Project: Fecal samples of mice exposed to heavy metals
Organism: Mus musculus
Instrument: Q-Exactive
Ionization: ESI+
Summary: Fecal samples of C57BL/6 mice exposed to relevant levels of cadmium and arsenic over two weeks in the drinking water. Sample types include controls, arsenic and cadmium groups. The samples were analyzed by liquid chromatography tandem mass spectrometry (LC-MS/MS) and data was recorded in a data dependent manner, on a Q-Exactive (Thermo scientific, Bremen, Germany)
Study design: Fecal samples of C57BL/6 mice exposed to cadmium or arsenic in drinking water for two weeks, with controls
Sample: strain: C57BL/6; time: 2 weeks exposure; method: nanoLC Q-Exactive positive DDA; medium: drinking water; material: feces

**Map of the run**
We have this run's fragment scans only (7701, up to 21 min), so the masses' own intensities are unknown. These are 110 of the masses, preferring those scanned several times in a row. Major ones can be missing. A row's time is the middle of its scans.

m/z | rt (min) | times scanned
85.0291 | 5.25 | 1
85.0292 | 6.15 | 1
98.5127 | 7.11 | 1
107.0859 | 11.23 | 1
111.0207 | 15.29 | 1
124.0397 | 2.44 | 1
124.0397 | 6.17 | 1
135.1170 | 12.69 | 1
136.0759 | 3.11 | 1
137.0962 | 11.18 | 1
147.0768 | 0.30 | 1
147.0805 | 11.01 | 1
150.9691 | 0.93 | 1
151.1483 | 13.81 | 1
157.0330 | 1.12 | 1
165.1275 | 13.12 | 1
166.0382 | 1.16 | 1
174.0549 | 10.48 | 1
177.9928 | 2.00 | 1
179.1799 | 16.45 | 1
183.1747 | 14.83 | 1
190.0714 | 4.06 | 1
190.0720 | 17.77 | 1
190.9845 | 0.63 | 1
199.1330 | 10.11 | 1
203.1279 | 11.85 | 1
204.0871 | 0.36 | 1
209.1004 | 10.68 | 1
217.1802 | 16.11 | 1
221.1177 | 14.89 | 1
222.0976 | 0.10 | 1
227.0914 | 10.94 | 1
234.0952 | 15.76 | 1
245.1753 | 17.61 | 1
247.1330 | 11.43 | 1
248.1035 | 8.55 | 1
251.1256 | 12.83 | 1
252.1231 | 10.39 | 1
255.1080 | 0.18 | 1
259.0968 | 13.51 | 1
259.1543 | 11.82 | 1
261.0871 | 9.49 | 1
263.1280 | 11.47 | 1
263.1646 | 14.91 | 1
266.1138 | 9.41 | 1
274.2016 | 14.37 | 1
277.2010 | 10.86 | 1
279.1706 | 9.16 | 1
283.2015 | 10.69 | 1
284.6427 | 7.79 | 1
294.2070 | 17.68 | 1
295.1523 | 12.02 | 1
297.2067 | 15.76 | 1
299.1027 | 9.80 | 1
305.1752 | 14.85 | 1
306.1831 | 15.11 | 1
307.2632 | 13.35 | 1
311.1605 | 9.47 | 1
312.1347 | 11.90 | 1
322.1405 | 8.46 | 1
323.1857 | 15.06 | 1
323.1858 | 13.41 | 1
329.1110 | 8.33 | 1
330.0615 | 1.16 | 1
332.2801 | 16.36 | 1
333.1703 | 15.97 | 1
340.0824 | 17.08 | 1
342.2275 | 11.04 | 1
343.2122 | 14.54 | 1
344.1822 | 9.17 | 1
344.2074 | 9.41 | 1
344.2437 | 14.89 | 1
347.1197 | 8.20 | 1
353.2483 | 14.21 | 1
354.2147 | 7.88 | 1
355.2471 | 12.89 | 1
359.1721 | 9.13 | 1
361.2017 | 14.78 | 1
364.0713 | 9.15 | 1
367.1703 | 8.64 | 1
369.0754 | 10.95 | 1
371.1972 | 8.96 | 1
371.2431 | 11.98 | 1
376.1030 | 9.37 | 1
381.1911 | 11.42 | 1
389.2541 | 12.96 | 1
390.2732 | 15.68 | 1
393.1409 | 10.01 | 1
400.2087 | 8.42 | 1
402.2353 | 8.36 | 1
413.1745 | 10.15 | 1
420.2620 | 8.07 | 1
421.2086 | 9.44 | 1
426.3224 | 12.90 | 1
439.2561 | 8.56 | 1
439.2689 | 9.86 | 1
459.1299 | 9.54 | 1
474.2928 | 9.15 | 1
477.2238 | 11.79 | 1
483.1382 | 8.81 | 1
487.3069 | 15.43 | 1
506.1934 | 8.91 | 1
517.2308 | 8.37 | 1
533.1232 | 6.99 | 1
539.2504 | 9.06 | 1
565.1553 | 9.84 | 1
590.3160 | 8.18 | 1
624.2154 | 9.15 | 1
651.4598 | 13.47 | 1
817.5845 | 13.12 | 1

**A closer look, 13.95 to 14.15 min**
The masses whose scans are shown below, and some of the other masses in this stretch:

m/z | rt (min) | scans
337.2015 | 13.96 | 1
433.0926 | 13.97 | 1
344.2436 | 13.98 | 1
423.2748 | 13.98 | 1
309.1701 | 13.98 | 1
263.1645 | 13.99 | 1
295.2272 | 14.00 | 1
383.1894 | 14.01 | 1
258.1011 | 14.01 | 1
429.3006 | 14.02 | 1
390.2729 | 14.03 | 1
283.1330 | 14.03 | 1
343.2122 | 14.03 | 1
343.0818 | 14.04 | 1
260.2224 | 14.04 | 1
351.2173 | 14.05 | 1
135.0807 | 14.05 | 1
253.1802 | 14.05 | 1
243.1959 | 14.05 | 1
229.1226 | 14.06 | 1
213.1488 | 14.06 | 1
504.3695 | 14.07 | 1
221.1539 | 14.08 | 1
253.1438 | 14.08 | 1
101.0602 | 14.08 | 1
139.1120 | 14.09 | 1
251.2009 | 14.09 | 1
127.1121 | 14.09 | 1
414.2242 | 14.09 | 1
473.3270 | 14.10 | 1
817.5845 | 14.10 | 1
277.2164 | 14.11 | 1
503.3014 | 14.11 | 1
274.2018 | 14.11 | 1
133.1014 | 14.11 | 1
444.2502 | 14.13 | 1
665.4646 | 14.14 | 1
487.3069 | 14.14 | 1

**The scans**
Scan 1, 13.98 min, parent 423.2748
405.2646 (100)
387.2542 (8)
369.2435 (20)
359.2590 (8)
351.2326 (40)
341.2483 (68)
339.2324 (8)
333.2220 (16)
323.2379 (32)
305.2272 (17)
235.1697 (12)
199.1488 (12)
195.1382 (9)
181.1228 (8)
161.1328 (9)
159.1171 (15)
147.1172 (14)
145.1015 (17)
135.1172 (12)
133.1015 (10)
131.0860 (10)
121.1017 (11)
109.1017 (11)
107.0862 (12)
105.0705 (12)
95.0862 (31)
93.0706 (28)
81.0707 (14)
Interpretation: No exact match. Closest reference: 12-Ketolithocholic acid, CC(CCC(=O)O)C1CCC2C3CCC4CC(O)CCC4(C)C3CC(=O)C12C ([M+H]+ 391.2843), shifted by +31.9898 (+O2). That gives C24H38O6 ([M+H]+). The link is tentative.
Peak formulas, by exact mass:
  81.0707 C6H9+
  93.0706 C7H9+
  95.0862 C7H11+
  105.0705 C8H9+
  107.0862 C8H11+
  109.1017 C8H13+
  121.1017 C9H13+
  131.0860 C10H11+
  133.1015 C10H13+
  135.1172 C10H15+
  145.1015 C11H13+
  147.1172 C11H15+
  159.1171 C12H15+
  161.1328 C12H17+
  181.1228 C11H17O2+
  195.1382 C12H19O2+
  199.1488 C15H19+
  341.2483 C23H33O2+
  351.2326 C24H31O2+
  359.2590 C23H35O3+
  369.2435 C24H33O3+
  387.2542 C24H35O4+
  405.2646 C24H37O5+

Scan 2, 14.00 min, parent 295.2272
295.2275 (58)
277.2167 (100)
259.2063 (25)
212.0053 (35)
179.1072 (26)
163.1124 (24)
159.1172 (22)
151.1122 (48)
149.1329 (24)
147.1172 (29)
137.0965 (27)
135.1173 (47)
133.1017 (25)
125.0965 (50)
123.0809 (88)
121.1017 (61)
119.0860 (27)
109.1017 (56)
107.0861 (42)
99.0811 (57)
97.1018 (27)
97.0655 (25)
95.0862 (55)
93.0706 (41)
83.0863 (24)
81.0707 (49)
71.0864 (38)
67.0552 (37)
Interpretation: Composition C18H31O3+; not identified further. Estimated probability 1.00.
Peak formulas, by exact mass:
  67.0552 C5H7+
  71.0864 C5H11+
  81.0707 C6H9+
  83.0863 C6H11+
  93.0706 C7H9+
  95.0862 C7H11+
  97.0655 C6H9O+
  97.1018 C7H13+
  99.0811 C6H11O+
  107.0861 C8H11+
  109.1017 C8H13+
  119.0860 C9H11+
  121.1017 C9H13+
  123.0809 C8H11O+
  125.0965 C8H13O+
  133.1017 C10H13+
  135.1173 C10H15+
  137.0965 C9H13O+
  147.1172 C11H15+
  149.1329 C11H17+
  151.1122 C10H15O+
  159.1172 C12H15+
  163.1124 C11H15O+
  179.1072 C11H15O2+
  259.2063 C18H27O+
  277.2167 C18H29O2+
  295.2275 C18H31O3+ (precursor)

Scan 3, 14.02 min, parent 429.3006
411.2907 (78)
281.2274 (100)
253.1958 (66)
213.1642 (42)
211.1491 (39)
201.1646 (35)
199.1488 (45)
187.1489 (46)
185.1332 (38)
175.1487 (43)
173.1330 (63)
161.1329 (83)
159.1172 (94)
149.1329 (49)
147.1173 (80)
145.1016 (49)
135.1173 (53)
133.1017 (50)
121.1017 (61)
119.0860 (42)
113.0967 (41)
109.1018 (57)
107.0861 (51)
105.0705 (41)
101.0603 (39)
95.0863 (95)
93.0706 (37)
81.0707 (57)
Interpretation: Composition C27H41O4+; not identified further. Estimated probability 1.00. Class: Steroids and steroid derivatives.
Peak formulas, by exact mass:
  81.0707 C6H9+
  93.0706 C7H9+
  95.0863 C7H11+
  101.0603 C5H9O2+
  105.0705 C8H9+
  107.0861 C8H11+
  109.1018 C8H13+
  113.0967 C7H13O+
  119.0860 C9H11+
  121.1017 C9H13+
  133.1017 C10H13+
  135.1173 C10H15+
  145.1016 C11H13+
  147.1173 C11H15+
  149.1329 C11H17+
  159.1172 C12H15+
  161.1329 C12H17+
  173.1330 C13H17+
  175.1487 C13H19+
  185.1332 C14H17+
  187.1489 C14H19+
  199.1488 C15H19+
  201.1646 C15H21+
  211.1491 C16H19+
  213.1642 C16H21+
  253.1958 C19H25+
  281.2274 C21H29+
  411.2907 C27H39O3+

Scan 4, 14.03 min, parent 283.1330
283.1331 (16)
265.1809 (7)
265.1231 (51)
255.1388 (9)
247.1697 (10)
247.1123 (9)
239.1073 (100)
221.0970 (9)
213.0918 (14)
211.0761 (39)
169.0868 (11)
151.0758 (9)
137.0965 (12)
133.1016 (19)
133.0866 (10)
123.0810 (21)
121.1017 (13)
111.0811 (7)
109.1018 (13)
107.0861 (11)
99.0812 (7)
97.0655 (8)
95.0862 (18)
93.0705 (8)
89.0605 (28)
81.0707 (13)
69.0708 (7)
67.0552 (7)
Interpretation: Composition C18H19O3+; not identified further. Estimated probability 0.98.
Peak formulas, by exact mass:
  67.0552 C5H7+
  69.0708 C5H9+
  81.0707 C6H9+
  93.0705 C7H9+
  95.0862 C7H11+
  97.0655 C6H9O+
  99.0812 C6H11O+
  107.0861 C8H11+
  109.1018 C8H13+
  111.0811 C7H11O+
  121.1017 C9H13+
  123.0810 C8H11O+
  133.1016 C10H13+
  137.0965 C9H13O+
  151.0758 C9H11O2+
  169.0868 C9H13O3+
  211.0761 C14H11O2+
  213.0918 C14H13O2+
  221.0970 C16H13O+
  239.1073 C16H15O2+
  247.1123 C18H15O+
  255.1388 C17H19O2+
  265.1231 C18H17O2+
  283.1331 C18H19O3+ (precursor)

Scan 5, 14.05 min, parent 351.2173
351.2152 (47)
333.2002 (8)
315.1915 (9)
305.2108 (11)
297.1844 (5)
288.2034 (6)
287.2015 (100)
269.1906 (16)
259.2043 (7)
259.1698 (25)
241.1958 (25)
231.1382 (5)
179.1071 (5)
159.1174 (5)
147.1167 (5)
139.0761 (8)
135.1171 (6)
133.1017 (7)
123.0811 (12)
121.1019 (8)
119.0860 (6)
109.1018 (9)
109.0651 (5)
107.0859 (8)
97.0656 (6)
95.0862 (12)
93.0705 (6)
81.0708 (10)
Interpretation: Composition C20H31O5+; not identified further. Estimated probability 1.00.
Peak formulas, by exact mass:
  81.0708 C6H9+
  93.0705 C7H9+
  95.0862 C7H11+
  97.0656 C6H9O+
  107.0859 C8H11+
  109.0651 C7H9O+
  109.1018 C8H13+
  119.0860 C9H11+
  121.1019 C9H13+
  123.0811 C8H11O+
  133.1017 C10H13+
  135.1171 C10H15+
  139.0761 C8H11O2+
  147.1167 C11H15+
  159.1174 C12H15+
  179.1071 C11H15O2+
  231.1382 C15H19O2+
  241.1958 C18H25+
  259.1698 C17H23O2+
  269.1906 C19H25O+
  287.2015 C19H27O2+
  351.2152 C20H31O5+ (precursor)

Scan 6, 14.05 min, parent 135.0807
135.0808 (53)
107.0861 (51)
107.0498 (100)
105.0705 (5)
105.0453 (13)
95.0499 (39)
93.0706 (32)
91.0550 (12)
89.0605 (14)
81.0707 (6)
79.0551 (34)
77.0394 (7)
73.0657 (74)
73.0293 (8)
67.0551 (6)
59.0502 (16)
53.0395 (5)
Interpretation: Composition C9H11O+; not identified further. Estimated probability 1.00.
Peak formulas, by exact mass:
  53.0395 C4H5+
  59.0502 C3H7O+
  67.0551 C5H7+
  77.0394 C6H5+
  79.0551 C6H7+
  81.0707 C6H9+
  91.0550 C7H7+
  93.0706 C7H9+
  95.0499 C6H7O+
  105.0705 C8H9+
  107.0498 C7H7O+
  107.0861 C8H11+
  135.0808 C9H11O+ (precursor)

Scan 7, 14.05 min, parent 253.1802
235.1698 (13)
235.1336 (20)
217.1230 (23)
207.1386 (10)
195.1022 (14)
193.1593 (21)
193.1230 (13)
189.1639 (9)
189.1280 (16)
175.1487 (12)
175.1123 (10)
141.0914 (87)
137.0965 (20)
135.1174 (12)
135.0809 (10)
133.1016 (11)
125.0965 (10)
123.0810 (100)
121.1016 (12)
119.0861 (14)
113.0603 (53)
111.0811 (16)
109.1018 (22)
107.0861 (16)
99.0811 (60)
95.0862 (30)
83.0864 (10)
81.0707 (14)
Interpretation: Composition C15H25O3+; not identified further. Estimated probability 1.00.
Peak formulas, by exact mass:
  81.0707 C6H9+
  83.0864 C6H11+
  95.0862 C7H11+
  99.0811 C6H11O+
  107.0861 C8H11+
  109.1018 C8H13+
  111.0811 C7H11O+
  113.0603 C6H9O2+
  119.0861 C9H11+
  121.1016 C9H13+
  123.0810 C8H11O+
  125.0965 C8H13O+
  133.1016 C10H13+
  135.0809 C9H11O+
  135.1174 C10H15+
  137.0965 C9H13O+
  141.0914 C8H13O2+
  175.1123 C12H15O+
  175.1487 C13H19+
  189.1280 C13H17O+
  189.1639 C14H21+
  193.1230 C12H17O2+
  193.1593 C13H21O+
  195.1022 C11H15O3+
  207.1386 C13H19O2+
  235.1698 C15H23O2+

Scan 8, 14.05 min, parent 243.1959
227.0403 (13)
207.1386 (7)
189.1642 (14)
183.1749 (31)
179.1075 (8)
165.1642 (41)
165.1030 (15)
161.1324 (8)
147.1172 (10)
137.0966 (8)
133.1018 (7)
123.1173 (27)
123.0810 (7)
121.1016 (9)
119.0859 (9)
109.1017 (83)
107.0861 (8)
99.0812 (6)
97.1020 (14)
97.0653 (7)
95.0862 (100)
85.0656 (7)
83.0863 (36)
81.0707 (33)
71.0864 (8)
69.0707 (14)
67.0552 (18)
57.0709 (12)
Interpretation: Composition C14H27O3+; not identified further. Estimated probability 1.00.
Peak formulas, by exact mass:
  57.0709 C4H9+
  67.0552 C5H7+
  69.0707 C5H9+
  71.0864 C5H11+
  81.0707 C6H9+
  83.0863 C6H11+
  85.0656 C5H9O+
  95.0862 C7H11+
  97.0653 C6H9O+
  97.1020 C7H13+
  99.0812 C6H11O+
  107.0861 C8H11+
  109.1017 C8H13+
  119.0859 C9H11+
  121.1016 C9H13+
  123.0810 C8H11O+
  123.1173 C9H15+
  133.1018 C10H13+
  147.1172 C11H15+
  161.1324 C12H17+
  165.1642 C12H21+
  183.1749 C12H23O+
  189.1642 C14H21+
Chance of each structure for C14H26O3 [M+H]+:
  [(Z)-12-hydroxydodec-9-enyl] acetate, CC(=O)OCCCCCCCCC=CCCO, p=0.15
  other, p=0.85

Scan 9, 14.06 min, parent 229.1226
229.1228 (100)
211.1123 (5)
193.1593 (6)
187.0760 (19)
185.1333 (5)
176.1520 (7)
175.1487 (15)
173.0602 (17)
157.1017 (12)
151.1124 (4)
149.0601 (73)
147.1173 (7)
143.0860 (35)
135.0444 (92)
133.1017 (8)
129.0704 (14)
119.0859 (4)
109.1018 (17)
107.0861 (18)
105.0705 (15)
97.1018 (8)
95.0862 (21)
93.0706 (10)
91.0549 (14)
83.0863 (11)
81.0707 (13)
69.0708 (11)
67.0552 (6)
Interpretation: Composition C15H17O2+; not identified further. Estimated probability 0.99.
Peak formulas, by exact mass:
  67.0552 C5H7+
  69.0708 C5H9+
  81.0707 C6H9+
  83.0863 C6H11+
  91.0549 C7H7+
  93.0706 C7H9+
  95.0862 C7H11+
  97.1018 C7H13+
  105.0705 C8H9+
  107.0861 C8H11+
  109.1018 C8H13+
  119.0859 C9H11+
  129.0704 C10H9+
  133.1017 C10H13+
  135.0444 C8H7O2+
  143.0860 C11H11+
  147.1173 C11H15+
  149.0601 C9H9O2+
  157.1017 C12H13+
  173.0602 C11H9O2+
  185.1333 C14H17+
  187.0760 C12H11O2+
  211.1123 C15H15O+
  229.1228 C15H17O2+ (precursor)

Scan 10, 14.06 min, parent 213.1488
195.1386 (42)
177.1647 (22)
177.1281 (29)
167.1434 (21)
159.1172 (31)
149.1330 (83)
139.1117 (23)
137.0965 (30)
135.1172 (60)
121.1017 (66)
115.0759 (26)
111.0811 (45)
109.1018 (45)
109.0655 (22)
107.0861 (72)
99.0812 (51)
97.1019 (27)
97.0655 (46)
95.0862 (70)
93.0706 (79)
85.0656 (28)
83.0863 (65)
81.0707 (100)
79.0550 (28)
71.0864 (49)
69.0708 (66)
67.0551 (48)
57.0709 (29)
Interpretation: Composition C12H21O3+; not identified further. Estimated probability 1.00.
Peak formulas, by exact mass:
  57.0709 C4H9+
  67.0551 C5H7+
  69.0708 C5H9+
  71.0864 C5H11+
  79.0550 C6H7+
  81.0707 C6H9+
  83.0863 C6H11+
  85.0656 C5H9O+
  93.0706 C7H9+
  95.0862 C7H11+
  97.0655 C6H9O+
  97.1019 C7H13+
  99.0812 C6H11O+
  107.0861 C8H11+
  109.0655 C7H9O+
  109.1018 C8H13+
  111.0811 C7H11O+
  115.0759 C6H11O2+
  121.1017 C9H13+
  135.1172 C10H15+
  137.0965 C9H13O+
  139.1117 C9H15O+
  149.1330 C11H17+
  159.1172 C12H15+
  167.1434 C11H19O+
  177.1281 C12H17O+
  195.1386 C12H19O2+

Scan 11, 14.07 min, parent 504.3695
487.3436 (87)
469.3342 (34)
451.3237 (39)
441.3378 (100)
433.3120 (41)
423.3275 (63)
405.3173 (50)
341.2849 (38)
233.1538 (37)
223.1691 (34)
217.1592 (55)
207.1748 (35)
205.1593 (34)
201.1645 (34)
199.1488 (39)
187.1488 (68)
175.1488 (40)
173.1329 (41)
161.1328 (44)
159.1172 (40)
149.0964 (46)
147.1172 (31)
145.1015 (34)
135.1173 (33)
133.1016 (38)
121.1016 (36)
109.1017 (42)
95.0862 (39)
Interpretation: Composition C30H50NO5+; not identified further. Estimated probability 0.99.
Peak formulas, by exact mass:
  95.0862 C7H11+
  109.1017 C8H13+
  121.1016 C9H13+
  133.1016 C10H13+
  135.1173 C10H15+
  145.1015 C11H13+
  147.1172 C11H15+
  149.0964 C10H13O+
  159.1172 C12H15+
  161.1328 C12H17+
  173.1329 C13H17+
  175.1488 C13H19+
  187.1488 C14H19+
  199.1488 C15H19+
  201.1645 C15H21+
  205.1593 C14H21O+
  207.1748 C14H23O+
  217.1592 C15H21O+
  233.1538 C15H21O2+
  341.2849 C24H37O+
  405.3173 C29H41O+
  423.3275 C29H43O2+
  433.3120 C30H41O2+
  441.3378 C29H45O3+
  451.3237 C30H43O3+
  469.3342 C30H45O4+
  487.3436 C30H47O5+

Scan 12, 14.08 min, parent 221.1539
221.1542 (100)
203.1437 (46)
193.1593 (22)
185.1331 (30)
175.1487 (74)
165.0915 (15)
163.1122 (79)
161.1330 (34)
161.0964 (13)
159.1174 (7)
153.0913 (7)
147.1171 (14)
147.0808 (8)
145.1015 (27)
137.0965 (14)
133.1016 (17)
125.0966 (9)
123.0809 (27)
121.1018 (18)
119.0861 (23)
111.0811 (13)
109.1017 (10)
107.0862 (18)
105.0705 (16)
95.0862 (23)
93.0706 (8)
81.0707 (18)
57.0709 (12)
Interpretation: Composition C14H21O2+; not identified further. Estimated probability 1.00.
Peak formulas, by exact mass:
  57.0709 C4H9+
  81.0707 C6H9+
  93.0706 C7H9+
  95.0862 C7H11+
  105.0705 C8H9+
  107.0862 C8H11+
  109.1017 C8H13+
  111.0811 C7H11O+
  119.0861 C9H11+
  121.1018 C9H13+
  123.0809 C8H11O+
  125.0966 C8H13O+
  133.1016 C10H13+
  137.0965 C9H13O+
  145.1015 C11H13+
  147.0808 C10H11O+
  147.1171 C11H15+
  153.0913 C9H13O2+
  159.1174 C12H15+
  161.0964 C11H13O+
  161.1330 C12H17+
  163.1122 C11H15O+
  165.0915 C10H13O2+
  175.1487 C13H19+
  185.1331 C14H17+
  193.1593 C13H21O+
  203.1437 C14H19O+
  221.1542 C14H21O2+ (precursor)

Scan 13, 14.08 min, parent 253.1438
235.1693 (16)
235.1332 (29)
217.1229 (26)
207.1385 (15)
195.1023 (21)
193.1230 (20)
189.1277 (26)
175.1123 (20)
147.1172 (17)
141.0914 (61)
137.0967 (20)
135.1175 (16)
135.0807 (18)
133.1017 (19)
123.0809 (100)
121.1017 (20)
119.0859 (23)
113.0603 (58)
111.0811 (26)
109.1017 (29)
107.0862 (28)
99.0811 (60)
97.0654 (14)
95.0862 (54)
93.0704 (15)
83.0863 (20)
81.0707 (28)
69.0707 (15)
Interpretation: Composition C14H21O4+; not identified further. Estimated probability 0.99.
Peak formulas, by exact mass:
  69.0707 C5H9+
  81.0707 C6H9+
  83.0863 C6H11+
  93.0704 C7H9+
  95.0862 C7H11+
  97.0654 C6H9O+
  99.0811 C6H11O+
  107.0862 C8H11+
  109.1017 C8H13+
  111.0811 C7H11O+
  113.0603 C6H9O2+
  119.0859 C9H11+
  121.1017 C9H13+
  123.0809 C8H11O+
  133.1017 C10H13+
  135.0807 C9H11O+
  135.1175 C10H15+
  137.0967 C9H13O+
  141.0914 C8H13O2+
  147.1172 C11H15+
  175.1123 C12H15O+
  189.1277 C13H17O+
  193.1230 C12H17O2+
  195.1023 C11H15O3+
  207.1385 C13H19O2+
  217.1229 C14H17O2+
  235.1332 C14H19O3+

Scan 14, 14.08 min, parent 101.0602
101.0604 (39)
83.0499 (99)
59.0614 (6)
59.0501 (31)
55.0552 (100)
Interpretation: Composition C5H9O2+; not identified further. Estimated probability 1.00.
Peak formulas, by exact mass:
  55.0552 C4H7+
  59.0501 C3H7O+
  83.0499 C5H7O+
  101.0604 C5H9O2+ (precursor)

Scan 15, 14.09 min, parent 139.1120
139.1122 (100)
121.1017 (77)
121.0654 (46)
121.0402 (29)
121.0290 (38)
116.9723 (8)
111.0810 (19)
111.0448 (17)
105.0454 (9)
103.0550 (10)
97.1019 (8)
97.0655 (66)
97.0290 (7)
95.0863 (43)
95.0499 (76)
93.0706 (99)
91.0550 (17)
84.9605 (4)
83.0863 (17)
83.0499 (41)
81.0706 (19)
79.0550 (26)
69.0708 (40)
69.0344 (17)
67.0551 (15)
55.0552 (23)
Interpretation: Composition C9H15O+; not identified further. Possibly formed in the source. Estimated probability 1.00.
Peak formulas, by exact mass:
  55.0552 C4H7+
  67.0551 C5H7+
  69.0344 C4H5O+
  69.0708 C5H9+
  79.0550 C6H7+
  81.0706 C6H9+
  83.0499 C5H7O+
  83.0863 C6H11+
  91.0550 C7H7+
  93.0706 C7H9+
  95.0499 C6H7O+
  95.0863 C7H11+
  97.0655 C6H9O+
  97.1019 C7H13+
  111.0810 C7H11O+
  121.1017 C9H13+
  139.1122 C9H15O+ (precursor)

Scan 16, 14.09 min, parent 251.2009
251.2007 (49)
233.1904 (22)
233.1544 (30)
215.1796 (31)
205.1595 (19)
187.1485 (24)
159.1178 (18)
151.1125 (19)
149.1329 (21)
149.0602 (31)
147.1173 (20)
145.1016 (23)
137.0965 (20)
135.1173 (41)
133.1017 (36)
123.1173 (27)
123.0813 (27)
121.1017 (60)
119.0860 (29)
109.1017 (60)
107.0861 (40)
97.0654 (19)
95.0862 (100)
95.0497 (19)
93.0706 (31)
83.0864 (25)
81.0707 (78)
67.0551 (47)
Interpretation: Composition C16H27O2+; not identified further. Estimated probability 1.00.
Peak formulas, by exact mass:
  67.0551 C5H7+
  81.0707 C6H9+
  83.0864 C6H11+
  93.0706 C7H9+
  95.0497 C6H7O+
  95.0862 C7H11+
  97.0654 C6H9O+
  107.0861 C8H11+
  109.1017 C8H13+
  119.0860 C9H11+
  121.1017 C9H13+
  123.0813 C8H11O+
  123.1173 C9H15+
  133.1017 C10H13+
  135.1173 C10H15+
  137.0965 C9H13O+
  147.1173 C11H15+
  149.1329 C11H17+
  151.1125 C10H15O+
  187.1485 C14H19+
  205.1595 C14H21O+
  215.1796 C16H23+
  233.1904 C16H25O+
  251.2007 C16H27O2+ (precursor)

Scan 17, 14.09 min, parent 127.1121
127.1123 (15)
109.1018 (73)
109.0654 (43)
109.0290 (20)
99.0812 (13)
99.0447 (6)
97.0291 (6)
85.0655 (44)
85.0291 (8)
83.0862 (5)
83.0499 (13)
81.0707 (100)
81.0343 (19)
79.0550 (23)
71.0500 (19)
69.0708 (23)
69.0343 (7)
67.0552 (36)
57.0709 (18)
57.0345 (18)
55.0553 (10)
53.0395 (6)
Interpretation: Composition C8H15O+; not identified further. Estimated probability 1.00.
Peak formulas, by exact mass:
  53.0395 C4H5+
  55.0553 C4H7+
  57.0345 C3H5O+
  57.0709 C4H9+
  67.0552 C5H7+
  69.0343 C4H5O+
  69.0708 C5H9+
  71.0500 C4H7O+
  79.0550 C6H7+
  81.0707 C6H9+
  83.0499 C5H7O+
  83.0862 C6H11+
  85.0655 C5H9O+
  99.0812 C6H11O+
  109.1018 C8H13+
  127.1123 C8H15O+ (precursor)

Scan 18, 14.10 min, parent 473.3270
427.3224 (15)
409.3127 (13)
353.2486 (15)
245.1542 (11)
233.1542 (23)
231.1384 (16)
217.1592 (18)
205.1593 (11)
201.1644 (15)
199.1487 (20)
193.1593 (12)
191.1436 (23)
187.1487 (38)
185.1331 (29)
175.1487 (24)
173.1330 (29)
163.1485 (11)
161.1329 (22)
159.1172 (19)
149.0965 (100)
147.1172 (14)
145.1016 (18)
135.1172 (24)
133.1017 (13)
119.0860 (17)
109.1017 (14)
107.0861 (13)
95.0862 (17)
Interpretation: Level 3: related to the [M+H]+ ion of a known compound, C=C(C)C1CCC2(C(=O)O)CCC3(C)C(CCC4C5(C)CCC(=O)C(C)(C)C5C(O)CC43C)C12, with +O -CH2 (+1.9793 Da). Likely C29H44O5, observed as [M+H]+. The link is tentative.
Peak formulas, by exact mass:
  95.0862 C7H11+
  107.0861 C8H11+
  109.1017 C8H13+
  119.0860 C9H11+
  133.1017 C10H13+
  135.1172 C10H15+
  145.1016 C11H13+
  147.1172 C11H15+
  149.0965 C10H13O+
  159.1172 C12H15+
  161.1329 C12H17+
  163.1485 C12H19+
  173.1330 C13H17+
  175.1487 C13H19+
  185.1331 C14H17+
  187.1487 C14H19+
  191.1436 C13H19O+
  193.1593 C13H21O+
  199.1487 C15H19+
  201.1644 C15H21+
  205.1593 C14H21O+
  217.1592 C15H21O+
  233.1542 C15H21O2+
  409.3127 C28H41O2+

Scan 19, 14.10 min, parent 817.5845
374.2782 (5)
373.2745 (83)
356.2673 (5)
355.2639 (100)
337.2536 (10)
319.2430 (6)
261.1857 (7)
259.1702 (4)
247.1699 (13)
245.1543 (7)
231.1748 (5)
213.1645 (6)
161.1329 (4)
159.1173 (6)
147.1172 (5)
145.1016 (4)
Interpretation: Composition C48H81O10+; not identified further. Estimated probability 1.00.
Peak formulas, by exact mass:
  145.1016 C11H13+
  147.1172 C11H15+
  159.1173 C12H15+
  161.1329 C12H17+
  213.1645 C16H21+
  231.1748 C16H23O+
  245.1543 C16H21O2+
  247.1699 C16H23O2+
  259.1702 C17H23O2+
  261.1857 C17H25O2+
  319.2430 C24H31+
  337.2536 C24H33O+
  355.2639 C24H35O2+
  373.2745 C24H37O3+

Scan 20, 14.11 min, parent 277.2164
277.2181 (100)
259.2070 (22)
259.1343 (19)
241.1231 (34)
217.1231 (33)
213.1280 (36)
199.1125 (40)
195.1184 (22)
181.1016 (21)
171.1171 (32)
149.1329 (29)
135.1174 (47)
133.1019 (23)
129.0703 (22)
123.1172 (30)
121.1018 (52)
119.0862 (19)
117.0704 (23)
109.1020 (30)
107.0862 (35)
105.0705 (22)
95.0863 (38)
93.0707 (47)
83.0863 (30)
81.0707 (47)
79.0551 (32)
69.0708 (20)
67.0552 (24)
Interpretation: Composition C18H29O2+; not identified further. Estimated probability 1.00.
Peak formulas, by exact mass:
  67.0552 C5H7+
  69.0708 C5H9+
  79.0551 C6H7+
  81.0707 C6H9+
  83.0863 C6H11+
  93.0707 C7H9+
  95.0863 C7H11+
  105.0705 C8H9+
  107.0862 C8H11+
  109.1020 C8H13+
  117.0704 C9H9+
  119.0862 C9H11+
  121.1018 C9H13+
  123.1172 C9H15+
  129.0703 C10H9+
  133.1019 C10H13+
  135.1174 C10H15+
  149.1329 C11H17+
  259.2070 C18H27O+
  277.2181 C18H29O2+ (precursor)

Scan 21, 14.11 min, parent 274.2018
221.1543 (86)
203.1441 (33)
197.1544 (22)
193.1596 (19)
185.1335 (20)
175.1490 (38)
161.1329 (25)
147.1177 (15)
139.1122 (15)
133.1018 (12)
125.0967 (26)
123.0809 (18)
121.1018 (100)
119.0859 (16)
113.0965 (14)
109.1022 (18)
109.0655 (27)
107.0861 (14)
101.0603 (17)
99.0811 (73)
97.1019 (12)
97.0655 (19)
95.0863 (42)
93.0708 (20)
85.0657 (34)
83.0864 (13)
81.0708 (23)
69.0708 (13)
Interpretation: Ion C14H28NO4+, likely [M+NH4]+ of C14H24O4; structure open. Estimated probability 0.98.
Peak formulas, by exact mass:
  69.0708 C5H9+
  81.0708 C6H9+
  83.0864 C6H11+
  85.0657 C5H9O+
  93.0708 C7H9+
  95.0863 C7H11+
  97.0655 C6H9O+
  97.1019 C7H13+
  99.0811 C6H11O+
  101.0603 C5H9O2+
  107.0861 C8H11+
  109.0655 C7H9O+
  109.1022 C8H13+
  113.0965 C7H13O+
  119.0859 C9H11+
  121.1018 C9H13+
  123.0809 C8H11O+
  125.0967 C8H13O+
  133.1018 C10H13+
  139.1122 C9H15O+
  147.1177 C11H15+
  161.1329 C12H17+
  175.1490 C13H19+
  185.1335 C14H17+
  193.1596 C13H21O+
  197.1544 C12H21O2+
  203.1441 C14H19O+
  221.1543 C14H21O2+

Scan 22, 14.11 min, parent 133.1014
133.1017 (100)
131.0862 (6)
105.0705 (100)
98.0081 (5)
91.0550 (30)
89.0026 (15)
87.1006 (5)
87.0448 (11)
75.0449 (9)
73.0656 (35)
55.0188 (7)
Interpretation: Composition C10H13+; not identified further. Estimated probability 1.00.
Peak formulas, by exact mass:
  91.0550 C7H7+
  105.0705 C8H9+
  133.1017 C10H13+ (precursor)

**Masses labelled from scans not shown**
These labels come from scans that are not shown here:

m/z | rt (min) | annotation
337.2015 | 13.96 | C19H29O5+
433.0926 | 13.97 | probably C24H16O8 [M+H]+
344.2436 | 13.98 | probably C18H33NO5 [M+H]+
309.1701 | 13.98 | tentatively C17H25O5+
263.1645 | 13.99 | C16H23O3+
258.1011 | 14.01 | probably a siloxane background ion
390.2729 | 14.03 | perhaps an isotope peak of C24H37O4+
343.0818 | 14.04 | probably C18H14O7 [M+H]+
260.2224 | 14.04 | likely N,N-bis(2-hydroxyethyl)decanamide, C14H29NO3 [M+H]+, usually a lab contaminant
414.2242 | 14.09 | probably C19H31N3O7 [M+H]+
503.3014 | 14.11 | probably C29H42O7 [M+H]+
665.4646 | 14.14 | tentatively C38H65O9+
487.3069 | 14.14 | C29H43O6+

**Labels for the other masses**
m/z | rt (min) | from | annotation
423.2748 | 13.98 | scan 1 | probably C24H38O6 [M+H]+
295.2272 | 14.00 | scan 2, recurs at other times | C18H31O3+ (perhaps background, or a peak's tail)
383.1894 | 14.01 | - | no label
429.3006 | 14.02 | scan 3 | C27H41O4+
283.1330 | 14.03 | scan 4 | C18H19O3+
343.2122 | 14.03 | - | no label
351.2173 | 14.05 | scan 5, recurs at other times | C20H31O5+ (perhaps background, or a peak's tail)
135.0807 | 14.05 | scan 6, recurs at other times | C9H11O+ (perhaps background, or a peak's tail)
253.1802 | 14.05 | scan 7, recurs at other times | C15H25O3+ (perhaps background, or a peak's tail)
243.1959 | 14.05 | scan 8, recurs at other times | C14H27O3+ (perhaps background, or a peak's tail)
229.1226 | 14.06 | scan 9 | C15H17O2+
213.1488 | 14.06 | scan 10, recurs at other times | C12H21O3+ (perhaps background, or a peak's tail)
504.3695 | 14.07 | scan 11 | C30H50NO5+
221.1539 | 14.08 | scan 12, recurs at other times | C14H21O2+ (perhaps background, or a peak's tail)
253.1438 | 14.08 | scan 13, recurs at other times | C14H21O4+ (perhaps background, or a peak's tail)
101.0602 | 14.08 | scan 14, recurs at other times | C5H9O2+ (perhaps background, or a peak's tail)
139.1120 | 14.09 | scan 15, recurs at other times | C9H15O+ (perhaps background, or a peak's tail)
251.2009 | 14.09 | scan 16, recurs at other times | C16H27O2+ (perhaps background, or a peak's tail)
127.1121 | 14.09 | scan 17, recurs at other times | C8H15O+ (perhaps background, or a peak's tail)
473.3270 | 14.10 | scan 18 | probably C29H44O5 [M+H]+
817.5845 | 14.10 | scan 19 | C48H81O10+
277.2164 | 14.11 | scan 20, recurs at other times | C18H29O2+ (perhaps background, or a peak's tail)
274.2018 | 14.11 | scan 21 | probably C14H24O4 [M+NH4]+
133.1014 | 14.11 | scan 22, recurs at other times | C10H13+ (perhaps background, or a peak's tail)
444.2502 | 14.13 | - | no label